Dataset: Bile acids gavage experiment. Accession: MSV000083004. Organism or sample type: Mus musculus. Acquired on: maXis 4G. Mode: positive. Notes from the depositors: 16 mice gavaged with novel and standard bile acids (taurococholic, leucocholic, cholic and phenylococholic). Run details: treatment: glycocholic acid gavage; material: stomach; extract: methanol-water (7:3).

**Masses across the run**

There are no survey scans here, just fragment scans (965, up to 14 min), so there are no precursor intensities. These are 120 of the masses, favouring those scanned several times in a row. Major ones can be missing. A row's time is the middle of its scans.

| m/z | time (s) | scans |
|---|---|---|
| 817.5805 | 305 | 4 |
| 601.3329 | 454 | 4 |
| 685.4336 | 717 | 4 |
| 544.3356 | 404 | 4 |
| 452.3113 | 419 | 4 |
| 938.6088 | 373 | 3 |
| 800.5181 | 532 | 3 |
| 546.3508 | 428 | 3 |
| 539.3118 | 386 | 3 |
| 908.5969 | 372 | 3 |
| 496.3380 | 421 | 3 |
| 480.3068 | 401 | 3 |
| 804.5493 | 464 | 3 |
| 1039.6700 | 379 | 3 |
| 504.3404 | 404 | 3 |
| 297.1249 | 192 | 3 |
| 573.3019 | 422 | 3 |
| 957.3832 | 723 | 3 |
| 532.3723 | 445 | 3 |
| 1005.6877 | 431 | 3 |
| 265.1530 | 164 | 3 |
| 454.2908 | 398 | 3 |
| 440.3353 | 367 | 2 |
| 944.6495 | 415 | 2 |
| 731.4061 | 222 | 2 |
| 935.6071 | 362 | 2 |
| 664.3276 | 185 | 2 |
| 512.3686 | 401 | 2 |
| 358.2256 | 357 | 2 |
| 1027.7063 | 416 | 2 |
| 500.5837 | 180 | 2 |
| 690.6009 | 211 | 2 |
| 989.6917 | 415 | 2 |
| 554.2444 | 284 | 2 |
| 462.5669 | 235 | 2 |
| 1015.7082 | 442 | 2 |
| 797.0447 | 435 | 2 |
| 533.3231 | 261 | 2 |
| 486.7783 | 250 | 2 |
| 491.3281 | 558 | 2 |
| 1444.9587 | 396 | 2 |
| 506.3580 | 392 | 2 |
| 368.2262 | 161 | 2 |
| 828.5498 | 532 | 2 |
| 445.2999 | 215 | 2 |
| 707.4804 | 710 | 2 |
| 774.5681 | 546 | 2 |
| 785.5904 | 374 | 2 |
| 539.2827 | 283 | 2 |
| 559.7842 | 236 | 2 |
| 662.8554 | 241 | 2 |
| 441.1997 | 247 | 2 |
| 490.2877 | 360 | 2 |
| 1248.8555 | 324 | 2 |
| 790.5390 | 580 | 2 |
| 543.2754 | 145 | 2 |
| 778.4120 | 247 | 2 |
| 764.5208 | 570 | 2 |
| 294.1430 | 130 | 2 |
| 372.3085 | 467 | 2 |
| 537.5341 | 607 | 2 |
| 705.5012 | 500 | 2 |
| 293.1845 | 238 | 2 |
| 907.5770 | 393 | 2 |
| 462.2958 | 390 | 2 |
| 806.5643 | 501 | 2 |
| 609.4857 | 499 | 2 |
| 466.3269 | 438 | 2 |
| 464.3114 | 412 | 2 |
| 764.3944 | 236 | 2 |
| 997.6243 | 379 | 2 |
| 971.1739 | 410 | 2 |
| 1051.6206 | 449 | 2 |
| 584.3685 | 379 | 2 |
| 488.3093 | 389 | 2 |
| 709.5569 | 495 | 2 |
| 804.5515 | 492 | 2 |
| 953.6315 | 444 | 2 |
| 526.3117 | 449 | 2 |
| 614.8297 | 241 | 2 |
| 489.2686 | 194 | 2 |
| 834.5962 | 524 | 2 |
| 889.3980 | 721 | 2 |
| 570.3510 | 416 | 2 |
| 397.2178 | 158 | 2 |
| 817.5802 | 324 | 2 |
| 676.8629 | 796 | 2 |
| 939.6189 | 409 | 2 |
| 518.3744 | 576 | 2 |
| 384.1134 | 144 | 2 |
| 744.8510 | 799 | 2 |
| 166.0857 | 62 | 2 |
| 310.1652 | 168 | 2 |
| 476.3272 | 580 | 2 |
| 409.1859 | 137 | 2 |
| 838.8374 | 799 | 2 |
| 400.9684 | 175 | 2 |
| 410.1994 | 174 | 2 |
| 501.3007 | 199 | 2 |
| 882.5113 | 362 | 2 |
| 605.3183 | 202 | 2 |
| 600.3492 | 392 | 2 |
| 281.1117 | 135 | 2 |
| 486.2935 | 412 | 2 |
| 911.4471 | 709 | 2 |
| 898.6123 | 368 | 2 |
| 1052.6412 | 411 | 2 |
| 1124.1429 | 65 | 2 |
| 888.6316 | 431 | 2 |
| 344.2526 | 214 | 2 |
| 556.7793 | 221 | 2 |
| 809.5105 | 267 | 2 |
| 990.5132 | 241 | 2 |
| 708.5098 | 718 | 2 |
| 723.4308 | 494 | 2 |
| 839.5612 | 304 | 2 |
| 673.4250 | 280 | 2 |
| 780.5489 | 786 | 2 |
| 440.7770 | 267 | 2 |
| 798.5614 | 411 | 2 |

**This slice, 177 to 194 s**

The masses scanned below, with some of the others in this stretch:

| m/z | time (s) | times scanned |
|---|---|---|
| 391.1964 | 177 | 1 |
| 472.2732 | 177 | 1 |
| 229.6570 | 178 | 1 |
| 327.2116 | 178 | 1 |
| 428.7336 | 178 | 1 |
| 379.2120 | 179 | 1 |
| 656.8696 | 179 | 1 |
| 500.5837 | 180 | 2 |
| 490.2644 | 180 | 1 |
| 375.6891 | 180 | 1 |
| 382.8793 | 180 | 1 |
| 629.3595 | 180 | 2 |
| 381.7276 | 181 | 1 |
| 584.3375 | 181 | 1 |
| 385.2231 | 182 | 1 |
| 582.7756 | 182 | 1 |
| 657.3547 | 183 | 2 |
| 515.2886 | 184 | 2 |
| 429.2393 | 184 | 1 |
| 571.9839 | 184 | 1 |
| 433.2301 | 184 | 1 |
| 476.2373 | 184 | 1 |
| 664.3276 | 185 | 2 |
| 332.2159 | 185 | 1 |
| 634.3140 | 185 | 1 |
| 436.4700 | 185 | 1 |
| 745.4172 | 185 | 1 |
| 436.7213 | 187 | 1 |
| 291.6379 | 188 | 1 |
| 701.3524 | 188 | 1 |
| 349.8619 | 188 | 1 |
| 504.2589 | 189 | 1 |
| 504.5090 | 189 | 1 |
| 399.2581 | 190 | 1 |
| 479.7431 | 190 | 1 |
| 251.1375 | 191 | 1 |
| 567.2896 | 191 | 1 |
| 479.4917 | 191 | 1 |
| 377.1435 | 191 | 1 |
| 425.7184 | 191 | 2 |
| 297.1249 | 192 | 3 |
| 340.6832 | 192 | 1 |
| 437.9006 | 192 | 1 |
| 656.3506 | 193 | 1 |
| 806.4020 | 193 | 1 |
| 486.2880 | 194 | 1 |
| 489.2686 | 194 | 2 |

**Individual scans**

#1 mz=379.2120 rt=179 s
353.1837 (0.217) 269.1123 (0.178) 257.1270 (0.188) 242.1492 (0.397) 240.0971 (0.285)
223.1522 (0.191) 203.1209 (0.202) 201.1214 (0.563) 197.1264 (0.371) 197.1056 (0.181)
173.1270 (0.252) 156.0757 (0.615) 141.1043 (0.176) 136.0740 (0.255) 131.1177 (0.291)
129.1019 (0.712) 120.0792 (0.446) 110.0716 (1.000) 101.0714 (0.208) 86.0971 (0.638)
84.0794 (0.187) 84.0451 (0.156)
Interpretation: Fragments with one fitting formula: 101.0714 C4H9N2O+, 86.0971 C5H12N+, 84.0451 C4H6NO+.

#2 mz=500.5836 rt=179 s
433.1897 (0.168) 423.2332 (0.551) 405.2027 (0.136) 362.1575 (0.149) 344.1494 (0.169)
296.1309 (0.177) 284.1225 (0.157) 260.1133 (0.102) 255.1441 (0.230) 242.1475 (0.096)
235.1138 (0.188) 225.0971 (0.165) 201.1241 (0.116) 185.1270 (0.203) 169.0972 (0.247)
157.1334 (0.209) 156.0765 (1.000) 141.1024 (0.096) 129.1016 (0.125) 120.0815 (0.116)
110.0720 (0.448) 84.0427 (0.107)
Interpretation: Fragments with one fitting formula: 156.0765 C6H10N3O2+, 120.0815 C8H10N+.

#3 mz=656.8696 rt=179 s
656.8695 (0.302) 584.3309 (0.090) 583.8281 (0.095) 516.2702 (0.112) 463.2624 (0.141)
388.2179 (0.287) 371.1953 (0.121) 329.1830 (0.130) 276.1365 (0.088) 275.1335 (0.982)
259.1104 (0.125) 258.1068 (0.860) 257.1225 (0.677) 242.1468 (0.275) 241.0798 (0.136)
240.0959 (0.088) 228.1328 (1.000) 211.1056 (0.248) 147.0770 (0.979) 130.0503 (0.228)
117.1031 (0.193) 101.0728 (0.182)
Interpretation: Fragments with one fitting formula: 130.0503 C5H8NO3+, 117.1031 C5H13N2O+.

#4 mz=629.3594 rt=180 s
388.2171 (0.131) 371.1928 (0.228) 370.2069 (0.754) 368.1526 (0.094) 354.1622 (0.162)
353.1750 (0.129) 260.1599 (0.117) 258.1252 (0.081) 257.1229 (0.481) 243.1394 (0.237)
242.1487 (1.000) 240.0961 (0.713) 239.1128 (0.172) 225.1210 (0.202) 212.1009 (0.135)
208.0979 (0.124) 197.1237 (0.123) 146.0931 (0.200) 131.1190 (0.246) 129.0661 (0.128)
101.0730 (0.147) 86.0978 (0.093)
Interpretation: C27H49N8O9+; most likely C27H48N8O9 as [M+H]+. No structure assigned.
Fragment ions: 371.1928: C16H27N4O6+; 368.1526: C10H22N7O8+; 354.1622: C11H24N5O8+; 260.1599: C11H22N3O4+; 257.1229: C9H21O8+; 243.1394: C16H19O2+; 242.1487: C9H18N6O2+•; 208.0979: C11H14NO3+; 146.0931: C5H12N3O2+; 131.1190: C6H15N2O+; 129.0661: C5H9N2O2+

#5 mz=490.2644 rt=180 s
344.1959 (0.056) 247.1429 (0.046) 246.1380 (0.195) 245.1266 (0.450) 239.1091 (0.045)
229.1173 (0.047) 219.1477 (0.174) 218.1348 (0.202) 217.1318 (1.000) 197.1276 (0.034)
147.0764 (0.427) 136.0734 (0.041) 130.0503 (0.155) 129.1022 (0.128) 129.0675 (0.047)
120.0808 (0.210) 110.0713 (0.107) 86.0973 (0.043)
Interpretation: C24H36N5O6+; most likely C24H35N5O6 as [M+H]+. No structure assigned. Class: Polypeptides.
Ranked candidates for C24H35N5O6 [M+H]+: CC(C)C(NC(=O)C(Cc1ccccc1)NC(=O)C1CCCN1)C(=O)NC(CCC(N)=O)C(=O)O (in silico) 0.21; not listed 0.79
Fragment ions: 246.1380: C14H18N2O2+•; 147.0764: C5H11N2O3+; 130.0503: C5H8NO3+; 129.1022: C6H13N2O+; 120.0808: C8H10N+; 110.0713: C5H8N3+; 86.0973: C5H12N+

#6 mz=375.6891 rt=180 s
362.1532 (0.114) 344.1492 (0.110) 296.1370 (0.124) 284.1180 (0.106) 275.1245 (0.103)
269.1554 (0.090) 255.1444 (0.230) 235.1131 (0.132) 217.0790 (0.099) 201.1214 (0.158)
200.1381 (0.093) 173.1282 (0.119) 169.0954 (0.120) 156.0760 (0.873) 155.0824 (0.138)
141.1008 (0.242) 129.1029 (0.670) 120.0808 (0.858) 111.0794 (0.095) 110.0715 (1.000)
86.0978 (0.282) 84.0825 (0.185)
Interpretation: Fragments with one fitting formula: 129.1029 C6H13N2O+, 120.0808 C8H10N+.

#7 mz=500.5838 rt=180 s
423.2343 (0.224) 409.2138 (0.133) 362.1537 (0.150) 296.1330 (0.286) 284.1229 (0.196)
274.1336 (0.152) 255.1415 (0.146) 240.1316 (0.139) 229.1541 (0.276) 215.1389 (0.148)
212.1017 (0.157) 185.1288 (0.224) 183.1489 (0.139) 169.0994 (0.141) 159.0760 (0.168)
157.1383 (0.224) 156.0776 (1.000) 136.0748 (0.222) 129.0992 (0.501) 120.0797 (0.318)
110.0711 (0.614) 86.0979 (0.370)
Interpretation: Fragments with one fitting formula: 110.0711 C5H8N3+.

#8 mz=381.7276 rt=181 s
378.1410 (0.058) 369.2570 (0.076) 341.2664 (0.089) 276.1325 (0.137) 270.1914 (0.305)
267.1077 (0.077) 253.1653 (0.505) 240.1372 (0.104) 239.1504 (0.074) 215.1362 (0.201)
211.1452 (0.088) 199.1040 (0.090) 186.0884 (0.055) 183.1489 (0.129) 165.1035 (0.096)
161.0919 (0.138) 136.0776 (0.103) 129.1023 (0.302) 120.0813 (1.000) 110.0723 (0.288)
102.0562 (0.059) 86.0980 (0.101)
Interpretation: Fragments with one fitting formula: 161.0919 C6H13N2O3+, 120.0813 C8H10N+, 102.0562 C4H8NO2+.

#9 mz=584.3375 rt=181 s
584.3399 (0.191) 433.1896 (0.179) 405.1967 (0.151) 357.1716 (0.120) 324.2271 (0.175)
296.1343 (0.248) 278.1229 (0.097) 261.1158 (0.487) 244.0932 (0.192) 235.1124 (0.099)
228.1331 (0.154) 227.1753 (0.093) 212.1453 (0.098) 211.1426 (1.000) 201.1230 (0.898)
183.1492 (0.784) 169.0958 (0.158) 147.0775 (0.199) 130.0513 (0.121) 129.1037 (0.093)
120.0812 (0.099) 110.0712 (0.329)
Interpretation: C26H46N7O8+; most likely C26H45N7O8 as [M+H]+. No structure assigned. Class: Polypeptides. A better scan would help confirm this.
Fragment ions: 584.3399: precursor; 433.1896: C15H27N7O8+•; 405.1967: C16H29N4O8+ loss of C10H17N3; 357.1716: C10H25N6O8+; 235.1124: C17H15O+; 228.1331: C8H16N6O2+•; 227.1753: C12H23N2O2+; 211.1426: C9H17N5O+•; 201.1230: C9H17N2O3+; 183.1492: C10H19N2O+; 169.0958: C6H11N5O+•; 147.0775: C5H11N2O3+; 130.0513: C5H8NO3+; 120.0812: C8H10N+; 110.0712: C5H8N3+

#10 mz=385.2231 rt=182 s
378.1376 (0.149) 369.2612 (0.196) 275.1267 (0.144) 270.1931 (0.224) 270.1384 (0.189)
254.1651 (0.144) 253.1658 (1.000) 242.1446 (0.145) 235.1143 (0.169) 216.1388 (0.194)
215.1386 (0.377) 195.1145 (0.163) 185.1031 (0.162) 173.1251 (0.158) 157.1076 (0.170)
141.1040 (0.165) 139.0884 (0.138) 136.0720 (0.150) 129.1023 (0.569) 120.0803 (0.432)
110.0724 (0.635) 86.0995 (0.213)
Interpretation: Fragments with one fitting formula: 120.0803 C8H10N+.

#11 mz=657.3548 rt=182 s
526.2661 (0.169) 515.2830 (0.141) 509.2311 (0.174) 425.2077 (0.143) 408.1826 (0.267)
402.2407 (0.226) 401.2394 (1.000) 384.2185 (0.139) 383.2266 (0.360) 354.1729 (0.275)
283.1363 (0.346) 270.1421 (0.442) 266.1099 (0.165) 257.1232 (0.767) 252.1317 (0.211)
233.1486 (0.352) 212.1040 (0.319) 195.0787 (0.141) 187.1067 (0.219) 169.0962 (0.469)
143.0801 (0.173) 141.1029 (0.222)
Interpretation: C28H49N8O10+; most likely C28H48N8O10 as [M+H]+. No structure assigned.
Fragment ions: 509.2311: C17H33N8O10+ loss of C11H16; 425.2077: C21H31NO8+•; 408.1826: C13H26N7O8+; 283.1363: C7H19N6O6+; 270.1421: C7H20N5O6+; 266.1099: C7H16N5O6+; 252.1317: C7H18N5O5+; 212.1040: C9H14N3O3+; 195.0787: C12H9N3+•; 169.0962: C6H11N5O+•; 141.1029: C7H13N2O+

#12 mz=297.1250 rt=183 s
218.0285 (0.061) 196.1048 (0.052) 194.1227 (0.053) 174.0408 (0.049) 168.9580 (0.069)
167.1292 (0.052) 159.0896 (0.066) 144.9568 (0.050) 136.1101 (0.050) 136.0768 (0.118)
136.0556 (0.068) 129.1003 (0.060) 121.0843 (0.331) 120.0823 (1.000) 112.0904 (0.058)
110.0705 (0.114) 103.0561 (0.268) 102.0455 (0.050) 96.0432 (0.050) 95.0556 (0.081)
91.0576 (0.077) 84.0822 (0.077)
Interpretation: The ion is C14H21N2O3S+. A better scan would help confirm this.

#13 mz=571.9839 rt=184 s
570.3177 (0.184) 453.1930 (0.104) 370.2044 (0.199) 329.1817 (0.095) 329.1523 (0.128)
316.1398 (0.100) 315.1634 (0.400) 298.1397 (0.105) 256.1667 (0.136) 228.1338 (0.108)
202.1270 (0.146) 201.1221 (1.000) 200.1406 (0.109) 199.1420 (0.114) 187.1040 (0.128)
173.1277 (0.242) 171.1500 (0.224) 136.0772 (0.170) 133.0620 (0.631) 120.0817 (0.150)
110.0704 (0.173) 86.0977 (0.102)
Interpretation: Fragments with one fitting formula: 120.0817 C8H10N+, 86.0977 C5H12N+.

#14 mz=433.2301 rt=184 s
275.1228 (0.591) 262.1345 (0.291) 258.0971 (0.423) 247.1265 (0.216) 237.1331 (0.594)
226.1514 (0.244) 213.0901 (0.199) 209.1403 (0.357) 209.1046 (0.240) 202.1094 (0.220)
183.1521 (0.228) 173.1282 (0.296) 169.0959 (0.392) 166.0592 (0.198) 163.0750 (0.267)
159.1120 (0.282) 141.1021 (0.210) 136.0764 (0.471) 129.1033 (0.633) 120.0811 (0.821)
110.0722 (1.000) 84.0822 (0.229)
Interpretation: Fragments with one fitting formula: 136.0764 C8H10NO+, 129.1033 C6H13N2O+, 120.0811 C8H10N+.

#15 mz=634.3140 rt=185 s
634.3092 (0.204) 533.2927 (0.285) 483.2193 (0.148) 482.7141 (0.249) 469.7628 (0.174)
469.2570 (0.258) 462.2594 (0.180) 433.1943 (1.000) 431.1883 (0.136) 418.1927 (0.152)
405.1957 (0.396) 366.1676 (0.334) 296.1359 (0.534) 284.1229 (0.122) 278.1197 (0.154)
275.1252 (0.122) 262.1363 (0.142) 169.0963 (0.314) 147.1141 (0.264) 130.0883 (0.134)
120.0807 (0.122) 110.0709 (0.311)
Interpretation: The ion is C27H45N7NaO9+. Another ion of the same compound would help confirm this.
Fragment ions: 405.1957: C14H30N4NaO8+; 120.0807: C8H10N+; 110.0709: C5H8N3+

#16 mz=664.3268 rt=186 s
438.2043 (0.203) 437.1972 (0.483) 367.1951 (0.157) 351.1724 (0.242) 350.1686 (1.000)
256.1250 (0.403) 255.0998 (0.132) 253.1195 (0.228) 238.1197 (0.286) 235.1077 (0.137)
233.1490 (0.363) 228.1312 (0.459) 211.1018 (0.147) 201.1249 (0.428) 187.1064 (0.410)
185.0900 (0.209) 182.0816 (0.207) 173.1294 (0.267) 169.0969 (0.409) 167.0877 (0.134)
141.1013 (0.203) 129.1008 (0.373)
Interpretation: C30H46N7O10+; most likely C30H45N7O10 as [M+H]+. No structure assigned. Class: Polypeptides. A better scan would help confirm this.
Fragment ions: 350.1686: C12H24N5O7+; 256.1250: C6H18N5O6+; 238.1197: C11H16N3O3+; 235.1077: C12H15N2O3+; 233.1490: C10H21N2O4+; 228.1312: C5H18N5O5+; 201.1249: C9H17N2O3+; 185.0900: C6H11N5O2+•; 182.0816: C9H12NO3+; 173.1294: C8H17N2O2+; 169.0969: C8H13N2O2+

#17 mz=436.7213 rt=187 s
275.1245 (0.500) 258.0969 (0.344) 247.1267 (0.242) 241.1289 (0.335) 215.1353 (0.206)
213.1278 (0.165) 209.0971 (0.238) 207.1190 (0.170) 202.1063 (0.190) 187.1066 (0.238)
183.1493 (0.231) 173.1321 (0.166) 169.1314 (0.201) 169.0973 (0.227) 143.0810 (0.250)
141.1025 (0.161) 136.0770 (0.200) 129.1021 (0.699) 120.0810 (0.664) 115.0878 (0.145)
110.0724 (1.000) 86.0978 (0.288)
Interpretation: Fragments with one fitting formula: 136.0770 C8H10NO+, 120.0810 C8H10N+, 115.0878 C5H11N2O+.

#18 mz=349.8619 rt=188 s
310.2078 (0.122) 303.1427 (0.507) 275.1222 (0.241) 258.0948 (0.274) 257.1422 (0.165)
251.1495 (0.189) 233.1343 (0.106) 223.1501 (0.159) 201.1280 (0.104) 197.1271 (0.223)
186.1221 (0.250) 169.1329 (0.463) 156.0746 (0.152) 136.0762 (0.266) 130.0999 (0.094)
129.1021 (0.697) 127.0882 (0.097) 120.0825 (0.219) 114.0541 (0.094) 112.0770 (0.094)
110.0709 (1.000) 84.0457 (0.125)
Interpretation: Fragments with one fitting formula: 112.0770 C6H10NO+, 110.0709 C5H8N3+, 84.0457 C4H6NO+.

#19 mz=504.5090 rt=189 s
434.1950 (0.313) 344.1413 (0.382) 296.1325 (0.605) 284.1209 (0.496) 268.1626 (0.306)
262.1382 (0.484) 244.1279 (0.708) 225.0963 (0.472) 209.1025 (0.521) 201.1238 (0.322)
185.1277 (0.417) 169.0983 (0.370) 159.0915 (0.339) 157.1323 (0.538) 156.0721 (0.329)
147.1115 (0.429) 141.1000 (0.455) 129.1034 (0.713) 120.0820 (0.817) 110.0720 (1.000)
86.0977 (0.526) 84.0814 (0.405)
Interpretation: Fragments with one fitting formula: 159.0915 C10H11N2+, 129.1034 C6H13N2O+, 120.0820 C8H10N+, 86.0977 C5H12N+, 84.0814 C5H10N+.

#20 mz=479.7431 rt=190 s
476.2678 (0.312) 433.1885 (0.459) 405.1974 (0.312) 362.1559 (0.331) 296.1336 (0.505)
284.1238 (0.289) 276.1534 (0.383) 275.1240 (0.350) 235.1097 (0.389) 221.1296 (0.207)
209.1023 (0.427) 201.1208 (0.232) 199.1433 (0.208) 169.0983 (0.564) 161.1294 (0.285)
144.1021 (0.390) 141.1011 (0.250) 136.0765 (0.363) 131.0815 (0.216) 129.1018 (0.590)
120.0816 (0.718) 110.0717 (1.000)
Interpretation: Fragments with one fitting formula: 136.0765 C8H10NO+, 131.0815 C5H11N2O2+, 120.0816 C8H10N+.

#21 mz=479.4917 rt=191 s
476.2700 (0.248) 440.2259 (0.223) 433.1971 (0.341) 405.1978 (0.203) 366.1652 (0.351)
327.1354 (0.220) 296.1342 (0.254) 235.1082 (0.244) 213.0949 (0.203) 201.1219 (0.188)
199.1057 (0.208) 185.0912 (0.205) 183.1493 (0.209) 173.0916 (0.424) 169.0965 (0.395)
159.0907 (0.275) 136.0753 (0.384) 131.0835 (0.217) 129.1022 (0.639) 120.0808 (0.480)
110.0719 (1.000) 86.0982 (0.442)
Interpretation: Fragments with one fitting formula: 120.0808 C8H10N+. Tentative formulas, best first: C31H63N2O+, score 0.13.

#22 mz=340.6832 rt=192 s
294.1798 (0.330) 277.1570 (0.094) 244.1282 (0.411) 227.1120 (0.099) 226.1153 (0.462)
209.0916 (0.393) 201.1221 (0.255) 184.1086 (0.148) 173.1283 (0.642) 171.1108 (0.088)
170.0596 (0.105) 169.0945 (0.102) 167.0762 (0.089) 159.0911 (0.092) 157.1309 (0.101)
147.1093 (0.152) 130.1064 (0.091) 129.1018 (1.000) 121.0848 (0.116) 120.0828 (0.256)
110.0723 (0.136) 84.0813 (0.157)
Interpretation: Fragments with one fitting formula: 84.0813 C5H10N+.

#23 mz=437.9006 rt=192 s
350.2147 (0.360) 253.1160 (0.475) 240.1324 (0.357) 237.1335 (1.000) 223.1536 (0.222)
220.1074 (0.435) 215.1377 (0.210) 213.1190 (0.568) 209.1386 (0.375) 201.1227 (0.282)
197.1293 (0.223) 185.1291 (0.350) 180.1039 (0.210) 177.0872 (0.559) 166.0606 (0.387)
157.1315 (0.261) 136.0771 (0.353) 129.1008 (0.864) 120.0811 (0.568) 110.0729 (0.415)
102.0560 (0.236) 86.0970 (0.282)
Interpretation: Fragments with one fitting formula: 120.0811 C8H10N+, 102.0560 C4H8NO2+, 86.0970 C5H12N+.

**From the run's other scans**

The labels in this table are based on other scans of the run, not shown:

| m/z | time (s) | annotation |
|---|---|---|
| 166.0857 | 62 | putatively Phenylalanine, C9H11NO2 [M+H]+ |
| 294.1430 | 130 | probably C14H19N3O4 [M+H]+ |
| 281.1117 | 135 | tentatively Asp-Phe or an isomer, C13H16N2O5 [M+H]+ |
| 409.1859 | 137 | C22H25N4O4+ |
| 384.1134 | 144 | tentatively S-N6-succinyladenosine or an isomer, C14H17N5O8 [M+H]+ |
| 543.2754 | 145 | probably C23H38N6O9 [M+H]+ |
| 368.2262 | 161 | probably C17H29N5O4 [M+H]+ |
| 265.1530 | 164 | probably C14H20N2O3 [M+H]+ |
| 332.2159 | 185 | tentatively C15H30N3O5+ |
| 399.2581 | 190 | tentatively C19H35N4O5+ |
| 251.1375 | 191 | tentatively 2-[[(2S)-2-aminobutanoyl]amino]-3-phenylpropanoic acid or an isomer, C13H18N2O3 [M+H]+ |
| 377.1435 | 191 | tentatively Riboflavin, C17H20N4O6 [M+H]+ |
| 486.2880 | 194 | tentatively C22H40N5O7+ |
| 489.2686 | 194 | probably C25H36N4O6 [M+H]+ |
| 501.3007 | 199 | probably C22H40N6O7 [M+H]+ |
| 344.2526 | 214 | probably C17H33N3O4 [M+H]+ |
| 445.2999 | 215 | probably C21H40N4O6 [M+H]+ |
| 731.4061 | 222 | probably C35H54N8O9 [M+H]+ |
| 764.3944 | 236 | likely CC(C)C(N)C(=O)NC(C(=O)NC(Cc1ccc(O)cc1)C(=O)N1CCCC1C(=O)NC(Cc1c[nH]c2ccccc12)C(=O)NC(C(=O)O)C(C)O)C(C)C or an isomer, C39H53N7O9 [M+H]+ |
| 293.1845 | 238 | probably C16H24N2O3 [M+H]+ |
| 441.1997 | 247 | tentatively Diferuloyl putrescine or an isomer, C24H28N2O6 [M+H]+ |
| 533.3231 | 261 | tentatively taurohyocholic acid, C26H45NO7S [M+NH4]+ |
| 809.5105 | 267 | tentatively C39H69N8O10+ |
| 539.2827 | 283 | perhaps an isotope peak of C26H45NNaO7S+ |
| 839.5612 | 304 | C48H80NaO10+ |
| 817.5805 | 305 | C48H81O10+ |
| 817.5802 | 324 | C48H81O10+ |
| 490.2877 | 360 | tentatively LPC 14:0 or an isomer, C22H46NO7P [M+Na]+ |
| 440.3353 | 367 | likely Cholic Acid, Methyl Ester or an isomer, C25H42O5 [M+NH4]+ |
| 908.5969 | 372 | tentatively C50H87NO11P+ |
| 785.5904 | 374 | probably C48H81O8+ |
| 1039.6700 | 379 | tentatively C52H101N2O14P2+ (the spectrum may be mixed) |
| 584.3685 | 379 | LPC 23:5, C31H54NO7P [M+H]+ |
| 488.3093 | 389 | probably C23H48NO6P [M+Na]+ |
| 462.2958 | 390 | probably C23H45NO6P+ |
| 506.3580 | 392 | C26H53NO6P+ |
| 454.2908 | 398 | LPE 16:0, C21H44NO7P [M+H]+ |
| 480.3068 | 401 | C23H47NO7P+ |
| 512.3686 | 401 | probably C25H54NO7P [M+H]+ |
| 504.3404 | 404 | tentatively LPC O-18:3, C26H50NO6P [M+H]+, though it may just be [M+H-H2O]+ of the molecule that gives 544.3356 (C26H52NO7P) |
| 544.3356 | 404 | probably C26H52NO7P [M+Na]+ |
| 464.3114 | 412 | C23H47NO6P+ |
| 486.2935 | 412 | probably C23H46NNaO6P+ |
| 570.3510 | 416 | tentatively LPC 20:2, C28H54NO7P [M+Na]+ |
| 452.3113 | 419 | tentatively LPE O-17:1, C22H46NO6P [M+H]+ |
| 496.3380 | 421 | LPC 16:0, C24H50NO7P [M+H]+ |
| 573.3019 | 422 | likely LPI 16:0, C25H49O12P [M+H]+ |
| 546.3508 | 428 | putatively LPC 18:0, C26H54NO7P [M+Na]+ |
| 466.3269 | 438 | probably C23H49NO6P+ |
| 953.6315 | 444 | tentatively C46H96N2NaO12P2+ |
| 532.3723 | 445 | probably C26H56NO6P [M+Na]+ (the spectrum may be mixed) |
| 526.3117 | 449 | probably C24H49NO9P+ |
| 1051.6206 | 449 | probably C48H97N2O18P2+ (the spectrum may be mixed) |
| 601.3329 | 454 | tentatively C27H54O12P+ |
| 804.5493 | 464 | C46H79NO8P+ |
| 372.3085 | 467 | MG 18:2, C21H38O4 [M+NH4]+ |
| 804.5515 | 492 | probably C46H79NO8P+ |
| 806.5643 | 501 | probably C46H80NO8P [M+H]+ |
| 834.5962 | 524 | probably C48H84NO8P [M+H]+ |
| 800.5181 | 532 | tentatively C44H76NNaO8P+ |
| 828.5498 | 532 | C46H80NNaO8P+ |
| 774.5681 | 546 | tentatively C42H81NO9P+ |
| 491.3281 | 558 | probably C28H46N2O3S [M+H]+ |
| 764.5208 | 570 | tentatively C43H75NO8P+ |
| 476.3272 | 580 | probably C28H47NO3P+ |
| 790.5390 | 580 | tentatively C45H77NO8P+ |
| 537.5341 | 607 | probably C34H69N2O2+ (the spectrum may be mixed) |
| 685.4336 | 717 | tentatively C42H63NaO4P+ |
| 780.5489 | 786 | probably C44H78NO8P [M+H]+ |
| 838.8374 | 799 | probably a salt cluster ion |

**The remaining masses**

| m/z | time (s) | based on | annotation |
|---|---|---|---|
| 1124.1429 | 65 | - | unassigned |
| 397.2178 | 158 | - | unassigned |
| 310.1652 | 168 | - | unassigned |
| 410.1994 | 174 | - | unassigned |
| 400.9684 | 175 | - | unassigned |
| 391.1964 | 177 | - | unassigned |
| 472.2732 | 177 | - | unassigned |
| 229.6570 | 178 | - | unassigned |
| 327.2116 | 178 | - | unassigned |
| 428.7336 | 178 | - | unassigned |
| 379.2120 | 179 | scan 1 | unassigned |
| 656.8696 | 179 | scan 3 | unassigned |
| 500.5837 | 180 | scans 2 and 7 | unassigned |
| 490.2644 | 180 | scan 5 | probably C24H35N5O6 [M+H]+ |
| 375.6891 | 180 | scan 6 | unassigned |
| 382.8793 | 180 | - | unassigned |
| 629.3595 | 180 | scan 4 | probably C27H48N8O9 [M+H]+ |
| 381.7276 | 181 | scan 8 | unassigned |
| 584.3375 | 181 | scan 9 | probably C26H45N7O8 [M+H]+ |
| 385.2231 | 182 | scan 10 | unassigned |
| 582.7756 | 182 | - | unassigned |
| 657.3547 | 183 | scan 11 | probably C28H48N8O10 [M+H]+ |
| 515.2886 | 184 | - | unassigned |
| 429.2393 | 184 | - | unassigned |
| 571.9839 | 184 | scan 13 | unassigned |
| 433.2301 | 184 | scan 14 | unassigned |
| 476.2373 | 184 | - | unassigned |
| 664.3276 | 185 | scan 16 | probably C30H45N7O10 [M+H]+ |
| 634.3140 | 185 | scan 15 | probably C27H45N7NaO9+ |
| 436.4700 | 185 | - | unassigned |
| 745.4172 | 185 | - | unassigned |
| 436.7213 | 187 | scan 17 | unassigned |
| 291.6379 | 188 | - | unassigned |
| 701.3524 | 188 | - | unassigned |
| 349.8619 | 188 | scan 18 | unassigned |
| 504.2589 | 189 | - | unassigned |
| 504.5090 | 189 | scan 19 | unassigned |
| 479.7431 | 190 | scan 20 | unassigned |
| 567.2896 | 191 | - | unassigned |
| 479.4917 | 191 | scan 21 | unassigned |
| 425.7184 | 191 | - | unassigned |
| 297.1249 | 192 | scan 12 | probably C14H21N2O3S+ |
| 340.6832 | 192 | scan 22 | unassigned |
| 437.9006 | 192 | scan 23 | unassigned |
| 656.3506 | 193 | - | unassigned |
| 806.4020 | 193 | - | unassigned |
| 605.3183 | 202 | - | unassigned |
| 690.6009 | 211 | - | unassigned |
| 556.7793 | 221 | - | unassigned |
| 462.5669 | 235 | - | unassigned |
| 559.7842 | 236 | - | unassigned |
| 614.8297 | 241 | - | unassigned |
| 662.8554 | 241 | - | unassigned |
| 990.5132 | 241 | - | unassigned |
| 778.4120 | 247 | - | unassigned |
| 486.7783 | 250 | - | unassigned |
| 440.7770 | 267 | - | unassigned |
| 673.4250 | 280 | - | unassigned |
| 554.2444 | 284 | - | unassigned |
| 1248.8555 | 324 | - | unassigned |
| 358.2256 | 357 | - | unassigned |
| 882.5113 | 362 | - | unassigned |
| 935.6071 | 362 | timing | probably [2M+H]+ of the molecule that gives 490.2877 (tentatively LPC 14:0 or an isomer) |
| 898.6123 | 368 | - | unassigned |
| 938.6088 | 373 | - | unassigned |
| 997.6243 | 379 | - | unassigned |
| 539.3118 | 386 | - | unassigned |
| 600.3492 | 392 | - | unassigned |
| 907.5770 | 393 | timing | probably [2M+H]+ of the molecule that gives 454.2908 (LPE 16:0) |
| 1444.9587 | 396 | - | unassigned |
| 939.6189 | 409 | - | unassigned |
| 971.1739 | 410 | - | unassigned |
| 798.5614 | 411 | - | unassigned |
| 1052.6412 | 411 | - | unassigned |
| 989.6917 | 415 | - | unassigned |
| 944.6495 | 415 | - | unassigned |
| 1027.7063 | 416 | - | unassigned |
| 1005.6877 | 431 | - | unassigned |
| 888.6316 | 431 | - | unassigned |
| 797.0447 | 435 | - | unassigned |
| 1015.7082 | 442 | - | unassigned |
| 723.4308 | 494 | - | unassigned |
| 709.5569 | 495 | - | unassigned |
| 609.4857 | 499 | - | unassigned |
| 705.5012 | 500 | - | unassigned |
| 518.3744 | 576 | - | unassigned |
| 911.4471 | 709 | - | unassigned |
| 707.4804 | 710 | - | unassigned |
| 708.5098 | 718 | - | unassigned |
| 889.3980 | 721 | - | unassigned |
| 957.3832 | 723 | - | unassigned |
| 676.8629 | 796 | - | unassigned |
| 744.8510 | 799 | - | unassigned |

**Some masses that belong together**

- At 360 s, 2 masses probably come from one molecule, tentatively LPC 14:0 or an isomer (C22H46NO7P): 490.2877 [M+Na]+ and 935.6071 [2M+H]+.
- At 398 s, 2 masses probably come from one molecule, LPE 16:0 (C21H44NO7P): 454.2908 [M+H]+ and 907.5770 [2M+H]+.